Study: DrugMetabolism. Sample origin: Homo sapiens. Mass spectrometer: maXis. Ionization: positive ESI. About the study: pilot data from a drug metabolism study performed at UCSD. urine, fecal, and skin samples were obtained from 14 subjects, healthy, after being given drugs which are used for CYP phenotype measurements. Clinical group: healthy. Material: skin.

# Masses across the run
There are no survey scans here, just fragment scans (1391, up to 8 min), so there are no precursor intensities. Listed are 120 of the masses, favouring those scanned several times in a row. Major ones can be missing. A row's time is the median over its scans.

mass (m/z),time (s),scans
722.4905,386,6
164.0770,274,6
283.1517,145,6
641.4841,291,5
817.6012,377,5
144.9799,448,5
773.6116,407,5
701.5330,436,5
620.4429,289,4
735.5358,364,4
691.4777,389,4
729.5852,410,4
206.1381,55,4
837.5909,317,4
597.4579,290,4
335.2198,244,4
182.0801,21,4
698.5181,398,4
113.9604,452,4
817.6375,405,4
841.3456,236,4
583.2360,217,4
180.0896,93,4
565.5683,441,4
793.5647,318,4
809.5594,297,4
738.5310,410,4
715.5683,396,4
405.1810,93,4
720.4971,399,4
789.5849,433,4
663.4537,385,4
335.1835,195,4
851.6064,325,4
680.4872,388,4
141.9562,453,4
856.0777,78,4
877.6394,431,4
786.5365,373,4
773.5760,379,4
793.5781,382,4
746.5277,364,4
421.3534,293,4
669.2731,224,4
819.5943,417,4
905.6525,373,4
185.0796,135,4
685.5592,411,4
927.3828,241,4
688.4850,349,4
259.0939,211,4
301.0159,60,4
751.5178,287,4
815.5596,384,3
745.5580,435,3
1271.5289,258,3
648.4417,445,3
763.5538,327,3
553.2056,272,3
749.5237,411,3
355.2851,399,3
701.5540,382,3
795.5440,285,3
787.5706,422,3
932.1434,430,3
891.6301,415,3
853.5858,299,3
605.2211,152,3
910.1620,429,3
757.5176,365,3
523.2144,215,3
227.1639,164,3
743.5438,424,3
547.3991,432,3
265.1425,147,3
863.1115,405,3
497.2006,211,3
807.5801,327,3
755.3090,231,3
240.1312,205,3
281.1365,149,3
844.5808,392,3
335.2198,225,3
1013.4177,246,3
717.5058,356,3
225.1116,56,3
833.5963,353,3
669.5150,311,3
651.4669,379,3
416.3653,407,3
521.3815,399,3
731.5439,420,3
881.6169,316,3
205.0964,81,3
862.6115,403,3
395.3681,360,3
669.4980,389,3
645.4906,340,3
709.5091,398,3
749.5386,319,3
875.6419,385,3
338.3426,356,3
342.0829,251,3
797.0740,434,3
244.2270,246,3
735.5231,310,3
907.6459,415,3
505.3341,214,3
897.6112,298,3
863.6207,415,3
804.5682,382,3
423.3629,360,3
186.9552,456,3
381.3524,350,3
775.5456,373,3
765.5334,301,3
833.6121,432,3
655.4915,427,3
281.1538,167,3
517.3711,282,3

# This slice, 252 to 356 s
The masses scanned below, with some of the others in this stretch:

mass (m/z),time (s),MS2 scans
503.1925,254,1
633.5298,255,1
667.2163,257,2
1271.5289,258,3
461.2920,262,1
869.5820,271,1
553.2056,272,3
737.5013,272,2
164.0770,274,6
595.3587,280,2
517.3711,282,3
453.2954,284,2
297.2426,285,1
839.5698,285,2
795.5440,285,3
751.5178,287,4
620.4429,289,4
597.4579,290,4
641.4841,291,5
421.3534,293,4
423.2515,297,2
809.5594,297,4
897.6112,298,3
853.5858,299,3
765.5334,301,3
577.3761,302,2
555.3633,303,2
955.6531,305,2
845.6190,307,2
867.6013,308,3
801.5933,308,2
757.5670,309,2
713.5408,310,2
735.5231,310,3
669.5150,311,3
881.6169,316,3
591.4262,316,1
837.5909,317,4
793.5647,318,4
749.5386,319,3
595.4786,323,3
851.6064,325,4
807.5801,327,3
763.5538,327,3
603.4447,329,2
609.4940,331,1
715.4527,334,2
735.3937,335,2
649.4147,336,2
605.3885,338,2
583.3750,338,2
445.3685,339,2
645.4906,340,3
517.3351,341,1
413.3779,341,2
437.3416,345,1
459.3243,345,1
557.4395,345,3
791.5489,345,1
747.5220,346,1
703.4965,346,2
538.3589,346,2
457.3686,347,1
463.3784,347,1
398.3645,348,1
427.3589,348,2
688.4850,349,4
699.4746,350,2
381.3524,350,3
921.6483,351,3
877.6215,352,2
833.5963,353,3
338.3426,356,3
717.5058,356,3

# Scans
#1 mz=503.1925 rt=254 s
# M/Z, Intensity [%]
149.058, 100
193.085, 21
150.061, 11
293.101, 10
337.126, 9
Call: Likely formula C26H30O10 ([M+H]+, ion C26H31O10+).
Ranked candidates for C26H30O10 [M+H]+: 0.22 O=C(CCC(=O)OCCOCCOC(=O)c1ccccc1)OCCOCCOC(=O)c1ccccc1 (in silico); 0.78 none of these
Annotated peaks: 149.058 C9H9O2+; 193.085 C11H13O3+; 293.101 C15H17O6+; 337.126 C17H21O7+

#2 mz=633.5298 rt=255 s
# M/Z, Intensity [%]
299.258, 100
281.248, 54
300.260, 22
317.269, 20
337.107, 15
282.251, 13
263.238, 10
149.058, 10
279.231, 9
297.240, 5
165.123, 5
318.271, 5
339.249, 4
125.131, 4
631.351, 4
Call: Ion formula C36H73O8+; adduct and structure open.
Annotated peaks: 125.131 C9H17+; 149.058 C9H9O2+; 263.238 C18H31O+; 279.231 C18H31O2+; 281.248 C18H33O2+; 297.240 C18H33O3+; 299.258 C18H35O3+; 317.269 C18H37O4+; 339.249 C20H35O4+

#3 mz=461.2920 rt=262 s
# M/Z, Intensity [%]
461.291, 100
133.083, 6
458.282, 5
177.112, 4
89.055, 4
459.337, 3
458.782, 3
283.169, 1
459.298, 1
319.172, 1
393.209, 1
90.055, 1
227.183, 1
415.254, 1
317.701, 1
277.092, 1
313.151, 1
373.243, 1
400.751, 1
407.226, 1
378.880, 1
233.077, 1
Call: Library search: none. No confident formula. By mass alone: 90.055 C3H8NO2+.

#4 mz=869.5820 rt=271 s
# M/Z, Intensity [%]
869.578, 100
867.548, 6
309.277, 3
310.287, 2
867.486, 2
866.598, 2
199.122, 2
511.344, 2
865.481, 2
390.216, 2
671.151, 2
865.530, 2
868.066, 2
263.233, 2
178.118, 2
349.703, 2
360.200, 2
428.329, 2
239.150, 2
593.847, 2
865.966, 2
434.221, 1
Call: Ion formula probably C44H85O16+. This ion alone may not settle the call.

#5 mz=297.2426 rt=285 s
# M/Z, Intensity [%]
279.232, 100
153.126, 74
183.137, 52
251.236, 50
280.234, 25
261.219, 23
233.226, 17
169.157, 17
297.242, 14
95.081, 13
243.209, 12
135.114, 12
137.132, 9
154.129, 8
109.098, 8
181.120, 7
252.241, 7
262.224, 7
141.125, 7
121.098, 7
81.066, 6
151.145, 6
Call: Likely formula C18H32O3 ([M+H]+, ion C18H33O3+).
Annotated peaks: 137.132 C10H17+; 141.125 C9H17O+; 153.126 C10H17O+; 169.157 C11H21O+; 181.120 C11H17O2+; 183.137 C11H19O2+; 233.226 C17H29+ (loss of CH2O2 + H2O); 243.209 C18H27+ (loss of 3 H2O); 251.236 C17H31O+ (loss of CH2O2); 261.219 C18H29O+ (loss of 2 H2O); 279.232 C18H31O2+ (loss of H2O); 297.242 C18H33O3+ (precursor)

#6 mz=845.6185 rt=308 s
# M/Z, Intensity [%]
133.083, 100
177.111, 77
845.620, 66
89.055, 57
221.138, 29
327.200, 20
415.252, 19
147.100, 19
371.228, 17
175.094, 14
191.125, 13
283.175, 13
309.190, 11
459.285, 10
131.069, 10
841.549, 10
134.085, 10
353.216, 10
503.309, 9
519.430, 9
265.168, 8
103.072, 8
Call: Ion formula probably C43H89O15+.
Annotated peaks: 131.069 C6H11O3+; 147.100 C7H15O3+; 191.125 C9H19O4+; 221.138 C10H21O5+; 283.175 C12H27O7+; 309.190 C14H29O7+; 327.200 C14H31O8+; 353.216 C16H33O8+; 371.228 C16H35O9+; 415.252 C18H39O10+; 459.285 C31H39O3+; 503.309 C22H47O12+; 845.620 C43H89O15+ (precursor)

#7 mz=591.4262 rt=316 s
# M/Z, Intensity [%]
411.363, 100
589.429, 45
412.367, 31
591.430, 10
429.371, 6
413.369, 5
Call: Likely formula C35H58O7 ([M+H]+, ion C35H59O7+).
Ranked candidates for C35H58O7 [M+H]+: 0.47 CCC(CCC(C)C1CCC2C3C(=O)C=C4CC(OC5OC(CO)C(O)C(O)C5O)CCC4(C)C3CCC12C)C(C)C; 0.53 none of these
Annotated peaks: 411.363 C29H47O+; 429.371 C29H49O2+; 591.430 C35H59O7+ (precursor)

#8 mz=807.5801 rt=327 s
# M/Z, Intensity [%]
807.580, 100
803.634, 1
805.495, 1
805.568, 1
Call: Ion formula probably C46H81NO8P+. What was isolated is the M+1 isotope of that ion.

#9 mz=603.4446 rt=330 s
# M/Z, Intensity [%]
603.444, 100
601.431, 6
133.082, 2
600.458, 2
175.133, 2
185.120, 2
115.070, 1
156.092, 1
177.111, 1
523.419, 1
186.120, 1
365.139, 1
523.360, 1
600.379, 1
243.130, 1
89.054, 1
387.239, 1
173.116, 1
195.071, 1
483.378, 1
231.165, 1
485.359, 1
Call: Ion formula C31H64NaO9+; adduct and structure open. This ion alone may not settle the call.

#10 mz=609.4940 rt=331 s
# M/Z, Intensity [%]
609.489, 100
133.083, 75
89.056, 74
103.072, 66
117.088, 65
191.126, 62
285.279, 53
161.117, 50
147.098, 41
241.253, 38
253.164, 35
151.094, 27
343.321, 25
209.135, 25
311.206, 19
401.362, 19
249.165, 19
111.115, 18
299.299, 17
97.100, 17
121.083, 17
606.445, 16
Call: Likely formula C33H68O9 ([M+H]+, ion C33H69O9+).

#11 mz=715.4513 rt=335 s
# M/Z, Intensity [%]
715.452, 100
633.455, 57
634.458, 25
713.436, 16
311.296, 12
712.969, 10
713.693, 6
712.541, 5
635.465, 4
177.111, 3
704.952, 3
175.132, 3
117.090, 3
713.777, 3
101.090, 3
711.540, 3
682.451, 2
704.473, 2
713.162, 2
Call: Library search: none. Ranked ion formulas (unconfirmed): C38H68O10P+ 0.15.

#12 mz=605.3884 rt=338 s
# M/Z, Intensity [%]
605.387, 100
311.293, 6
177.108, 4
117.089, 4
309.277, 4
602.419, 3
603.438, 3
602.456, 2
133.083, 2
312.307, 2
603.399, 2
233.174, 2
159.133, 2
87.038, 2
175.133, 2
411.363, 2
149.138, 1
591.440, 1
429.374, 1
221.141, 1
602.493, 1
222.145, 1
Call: Ion formula probably C31H57O11+.

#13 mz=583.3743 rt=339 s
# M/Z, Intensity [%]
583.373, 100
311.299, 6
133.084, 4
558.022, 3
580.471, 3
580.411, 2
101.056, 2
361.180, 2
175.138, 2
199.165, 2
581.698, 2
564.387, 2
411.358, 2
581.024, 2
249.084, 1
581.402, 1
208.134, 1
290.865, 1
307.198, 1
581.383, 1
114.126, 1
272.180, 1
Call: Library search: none. No confident formula. By mass alone: 114.126 C7H16N+.

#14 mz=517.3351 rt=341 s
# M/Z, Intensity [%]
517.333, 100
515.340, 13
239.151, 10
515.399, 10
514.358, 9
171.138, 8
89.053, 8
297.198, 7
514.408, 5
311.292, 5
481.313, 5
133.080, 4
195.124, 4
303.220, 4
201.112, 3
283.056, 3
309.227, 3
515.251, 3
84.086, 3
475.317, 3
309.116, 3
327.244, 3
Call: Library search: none. No confident formula. Neutral losses: 2 H2O to 481.313.

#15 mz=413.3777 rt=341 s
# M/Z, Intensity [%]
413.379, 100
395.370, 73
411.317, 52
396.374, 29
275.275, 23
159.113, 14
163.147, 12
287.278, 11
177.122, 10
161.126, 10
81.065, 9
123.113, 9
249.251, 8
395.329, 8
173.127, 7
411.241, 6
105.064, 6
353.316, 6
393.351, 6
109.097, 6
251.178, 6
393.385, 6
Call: Ion formula probably C29H49O+.

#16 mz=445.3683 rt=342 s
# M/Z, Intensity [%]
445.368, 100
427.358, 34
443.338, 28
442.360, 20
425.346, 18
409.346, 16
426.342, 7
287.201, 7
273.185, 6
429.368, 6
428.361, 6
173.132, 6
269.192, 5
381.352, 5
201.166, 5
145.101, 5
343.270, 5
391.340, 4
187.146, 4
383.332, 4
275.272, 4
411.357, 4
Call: Ion formula probably C29H49O3+.

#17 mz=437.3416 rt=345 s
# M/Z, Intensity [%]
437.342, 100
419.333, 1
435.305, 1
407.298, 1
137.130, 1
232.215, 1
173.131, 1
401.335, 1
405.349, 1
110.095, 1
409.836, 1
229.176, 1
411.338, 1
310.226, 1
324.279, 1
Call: Ion formula probably C30H45O2+. This scan alone may not settle the call.

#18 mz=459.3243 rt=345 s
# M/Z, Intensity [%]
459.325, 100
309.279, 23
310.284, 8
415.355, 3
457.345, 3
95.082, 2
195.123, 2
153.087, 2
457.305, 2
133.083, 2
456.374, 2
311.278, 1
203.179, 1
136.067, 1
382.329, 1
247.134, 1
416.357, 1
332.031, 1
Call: Ion formula probably C30H44NaO2+. This ion alone may not settle the call.
Annotated peaks: 153.087 C7H14NaO2+; 203.179 C15H23+; 309.279 C20H37O2+; 459.325 C30H44NaO2+ (precursor)

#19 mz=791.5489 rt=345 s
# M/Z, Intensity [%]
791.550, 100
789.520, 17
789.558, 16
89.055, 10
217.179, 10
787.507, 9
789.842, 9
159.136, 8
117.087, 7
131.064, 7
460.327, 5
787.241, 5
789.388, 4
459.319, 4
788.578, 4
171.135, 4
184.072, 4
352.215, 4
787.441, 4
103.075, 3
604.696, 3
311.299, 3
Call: Ion formula probably C44H81NaO8P+. This ion alone may not settle the call.

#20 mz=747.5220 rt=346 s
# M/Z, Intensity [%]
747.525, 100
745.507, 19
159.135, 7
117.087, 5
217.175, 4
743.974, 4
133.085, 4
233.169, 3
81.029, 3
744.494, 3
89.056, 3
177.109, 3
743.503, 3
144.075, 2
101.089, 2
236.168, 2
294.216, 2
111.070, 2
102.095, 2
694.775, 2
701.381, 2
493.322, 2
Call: Ion formula probably C42H77NaO7P+. This ion alone may not settle the call.

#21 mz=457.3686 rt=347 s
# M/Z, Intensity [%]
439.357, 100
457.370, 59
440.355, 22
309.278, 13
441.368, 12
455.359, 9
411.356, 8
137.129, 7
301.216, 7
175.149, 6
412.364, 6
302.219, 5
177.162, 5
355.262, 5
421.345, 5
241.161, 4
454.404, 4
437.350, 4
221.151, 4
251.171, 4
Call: Ion formula C30H49O3+; adduct and structure open.
Annotated peaks: 175.149 C13H19+; 177.162 C13H21+; 221.151 C14H21O2+; 301.216 C20H29O2+; 309.278 C20H37O2+; 355.262 C24H35O2+; 411.356 C29H47O+ (loss of CH2O2); 421.345 C30H45O+ (loss of 2 H2O); 439.357 C30H47O2+ (loss of H2O); 457.370 C30H49O3+ (precursor)

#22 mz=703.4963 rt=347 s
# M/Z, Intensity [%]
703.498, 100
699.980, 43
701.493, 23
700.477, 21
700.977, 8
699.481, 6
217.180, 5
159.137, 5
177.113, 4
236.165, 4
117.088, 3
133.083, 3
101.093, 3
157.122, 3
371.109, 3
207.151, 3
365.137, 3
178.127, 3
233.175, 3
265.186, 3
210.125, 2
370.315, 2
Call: Ion formula C36H72NaO11+; adduct and structure open. This ion alone may not settle the call.

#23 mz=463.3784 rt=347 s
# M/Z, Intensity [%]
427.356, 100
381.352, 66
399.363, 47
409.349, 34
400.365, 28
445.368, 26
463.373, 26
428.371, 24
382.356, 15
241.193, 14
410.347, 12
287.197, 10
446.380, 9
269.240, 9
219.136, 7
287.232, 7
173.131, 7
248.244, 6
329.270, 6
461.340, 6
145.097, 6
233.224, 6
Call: Ion formula probably C29H51O4+.
Annotated peaks: 173.131 C13H17+; 219.136 C14H19O2+; 233.224 C17H29+; 241.193 C18H25+; 329.270 C19H37O4+; 381.352 C28H45+; 399.363 C28H47O+ (loss of CH2O2 + H2O); 427.356 C29H47O2+ (loss of 2 H2O); 445.368 C29H49O3+ (loss of H2O); 463.373 C29H51O4+ (precursor)

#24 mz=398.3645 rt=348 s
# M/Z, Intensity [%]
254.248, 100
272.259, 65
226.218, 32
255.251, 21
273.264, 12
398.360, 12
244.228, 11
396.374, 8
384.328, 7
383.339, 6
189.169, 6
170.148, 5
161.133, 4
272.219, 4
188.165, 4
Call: Likely formula C24H47NO3 ([M+H]+, ion C24H48NO3+).
Annotated peaks: 161.133 C12H17+; 188.165 C10H22NO2+; 226.218 C14H28NO+; 244.228 C14H30NO2+; 254.248 C16H32NO+; 272.219 C15H30NO3+; 272.259 C16H34NO2+; 398.360 C24H48NO3+ (precursor)

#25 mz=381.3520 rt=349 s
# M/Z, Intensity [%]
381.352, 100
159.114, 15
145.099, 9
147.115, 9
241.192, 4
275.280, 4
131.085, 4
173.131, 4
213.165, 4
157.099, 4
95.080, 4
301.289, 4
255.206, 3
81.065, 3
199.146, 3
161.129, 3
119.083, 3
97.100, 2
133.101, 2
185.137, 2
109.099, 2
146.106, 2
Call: Ion formula probably C28H45+.
Annotated peaks: 97.100 C7H13+; 109.099 C8H13+; 131.085 C10H11+; 133.101 C10H13+; 145.099 C11H13+; 147.115 C11H15+; 157.099 C12H13+; 173.131 C13H17+; 199.146 C15H19+; 213.165 C16H21+; 241.192 C18H25+; 301.289 C22H37+ (loss of C6H8); 381.352 C28H45+ (precursor)

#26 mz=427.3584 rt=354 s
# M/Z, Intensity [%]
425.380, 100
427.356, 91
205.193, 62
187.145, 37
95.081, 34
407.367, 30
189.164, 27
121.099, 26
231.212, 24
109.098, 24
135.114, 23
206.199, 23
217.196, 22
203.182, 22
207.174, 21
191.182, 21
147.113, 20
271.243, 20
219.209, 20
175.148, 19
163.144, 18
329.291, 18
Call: Likely formula C29H46O2 ([M+H]+, ion C29H47O2+).

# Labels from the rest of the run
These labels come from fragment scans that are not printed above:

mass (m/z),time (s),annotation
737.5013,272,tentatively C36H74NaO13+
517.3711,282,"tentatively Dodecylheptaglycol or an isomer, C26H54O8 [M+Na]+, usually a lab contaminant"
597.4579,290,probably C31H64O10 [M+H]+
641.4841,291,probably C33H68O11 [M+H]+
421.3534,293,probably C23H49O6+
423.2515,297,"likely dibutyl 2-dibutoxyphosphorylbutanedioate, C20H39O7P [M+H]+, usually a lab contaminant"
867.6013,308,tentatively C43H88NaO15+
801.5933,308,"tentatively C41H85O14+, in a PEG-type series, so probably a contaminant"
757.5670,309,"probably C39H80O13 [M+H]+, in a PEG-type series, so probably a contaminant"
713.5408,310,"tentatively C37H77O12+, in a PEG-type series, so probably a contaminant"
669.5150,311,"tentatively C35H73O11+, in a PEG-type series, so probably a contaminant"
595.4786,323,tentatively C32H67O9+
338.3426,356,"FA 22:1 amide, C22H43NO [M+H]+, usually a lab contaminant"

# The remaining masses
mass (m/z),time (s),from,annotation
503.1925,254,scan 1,probably C26H30O10 [M+H]+
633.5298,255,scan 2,C36H73O8+
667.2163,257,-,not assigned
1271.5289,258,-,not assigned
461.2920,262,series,"likely a PEG-type polymer or detergent, in a series with steps of C2H4O"
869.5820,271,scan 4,tentatively C44H85O16+
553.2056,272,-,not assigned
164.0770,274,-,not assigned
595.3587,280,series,"likely a PEG-type polymer or detergent, in a series with steps of C2H4O"
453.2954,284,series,"likely a PEG-type polymer or detergent, in a series with steps of C2H4O"
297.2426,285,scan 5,probably C18H32O3 [M+H]+
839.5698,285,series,"likely a PEG-type polymer or detergent, in a series with steps of C2H4O"
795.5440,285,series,"likely a PEG-type polymer or detergent, in a series with steps of C2H4O"
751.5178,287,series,"likely a PEG-type polymer or detergent, in a series with steps of C2H4O"
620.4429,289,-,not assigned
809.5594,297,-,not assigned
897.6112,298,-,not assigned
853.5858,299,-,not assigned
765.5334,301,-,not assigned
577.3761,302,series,"likely a PEG-type polymer or detergent, in a series with steps of C2H4O"
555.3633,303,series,"likely a PEG-type polymer or detergent, in a series with steps of C2H4O"
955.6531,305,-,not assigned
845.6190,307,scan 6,"tentatively C43H89O15+, in a PEG-type series, so probably a contaminant"
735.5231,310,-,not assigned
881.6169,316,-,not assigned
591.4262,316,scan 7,probably C35H58O7 [M+H]+
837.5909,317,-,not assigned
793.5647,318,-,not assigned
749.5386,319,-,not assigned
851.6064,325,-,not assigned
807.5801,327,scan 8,perhaps an isotope peak of C46H81NO8P+
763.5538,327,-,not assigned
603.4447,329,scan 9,probably C31H64NaO9+
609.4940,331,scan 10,probably C33H68O9 [M+H]+
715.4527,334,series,"likely a PEG-type polymer or detergent, in a series with steps of C2H4O"
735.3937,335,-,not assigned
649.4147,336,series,"likely a PEG-type polymer or detergent, in a series with steps of C2H4O"
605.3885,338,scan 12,"tentatively C31H57O11+, in a PEG-type series, so probably a contaminant"
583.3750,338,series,"likely a PEG-type polymer or detergent, in a series with steps of C2H4O"
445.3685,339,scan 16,tentatively C29H49O3+
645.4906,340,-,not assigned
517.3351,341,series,"likely a PEG-type polymer or detergent, in a series with steps of C2H4O"
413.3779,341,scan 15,tentatively C29H49O+
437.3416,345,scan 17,tentatively C30H45O2+
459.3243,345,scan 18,tentatively C30H44NaO2+
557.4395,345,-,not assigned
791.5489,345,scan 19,tentatively C44H81NaO8P+
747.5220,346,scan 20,tentatively C42H77NaO7P+
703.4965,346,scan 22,probably C36H72NaO11+
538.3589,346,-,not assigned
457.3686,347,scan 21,C30H49O3+
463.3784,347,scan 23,tentatively C29H51O4+
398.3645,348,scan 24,probably C24H47NO3 [M+H]+
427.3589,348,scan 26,probably C29H46O2 [M+H]+
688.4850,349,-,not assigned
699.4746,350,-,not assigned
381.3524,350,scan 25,tentatively C28H45+
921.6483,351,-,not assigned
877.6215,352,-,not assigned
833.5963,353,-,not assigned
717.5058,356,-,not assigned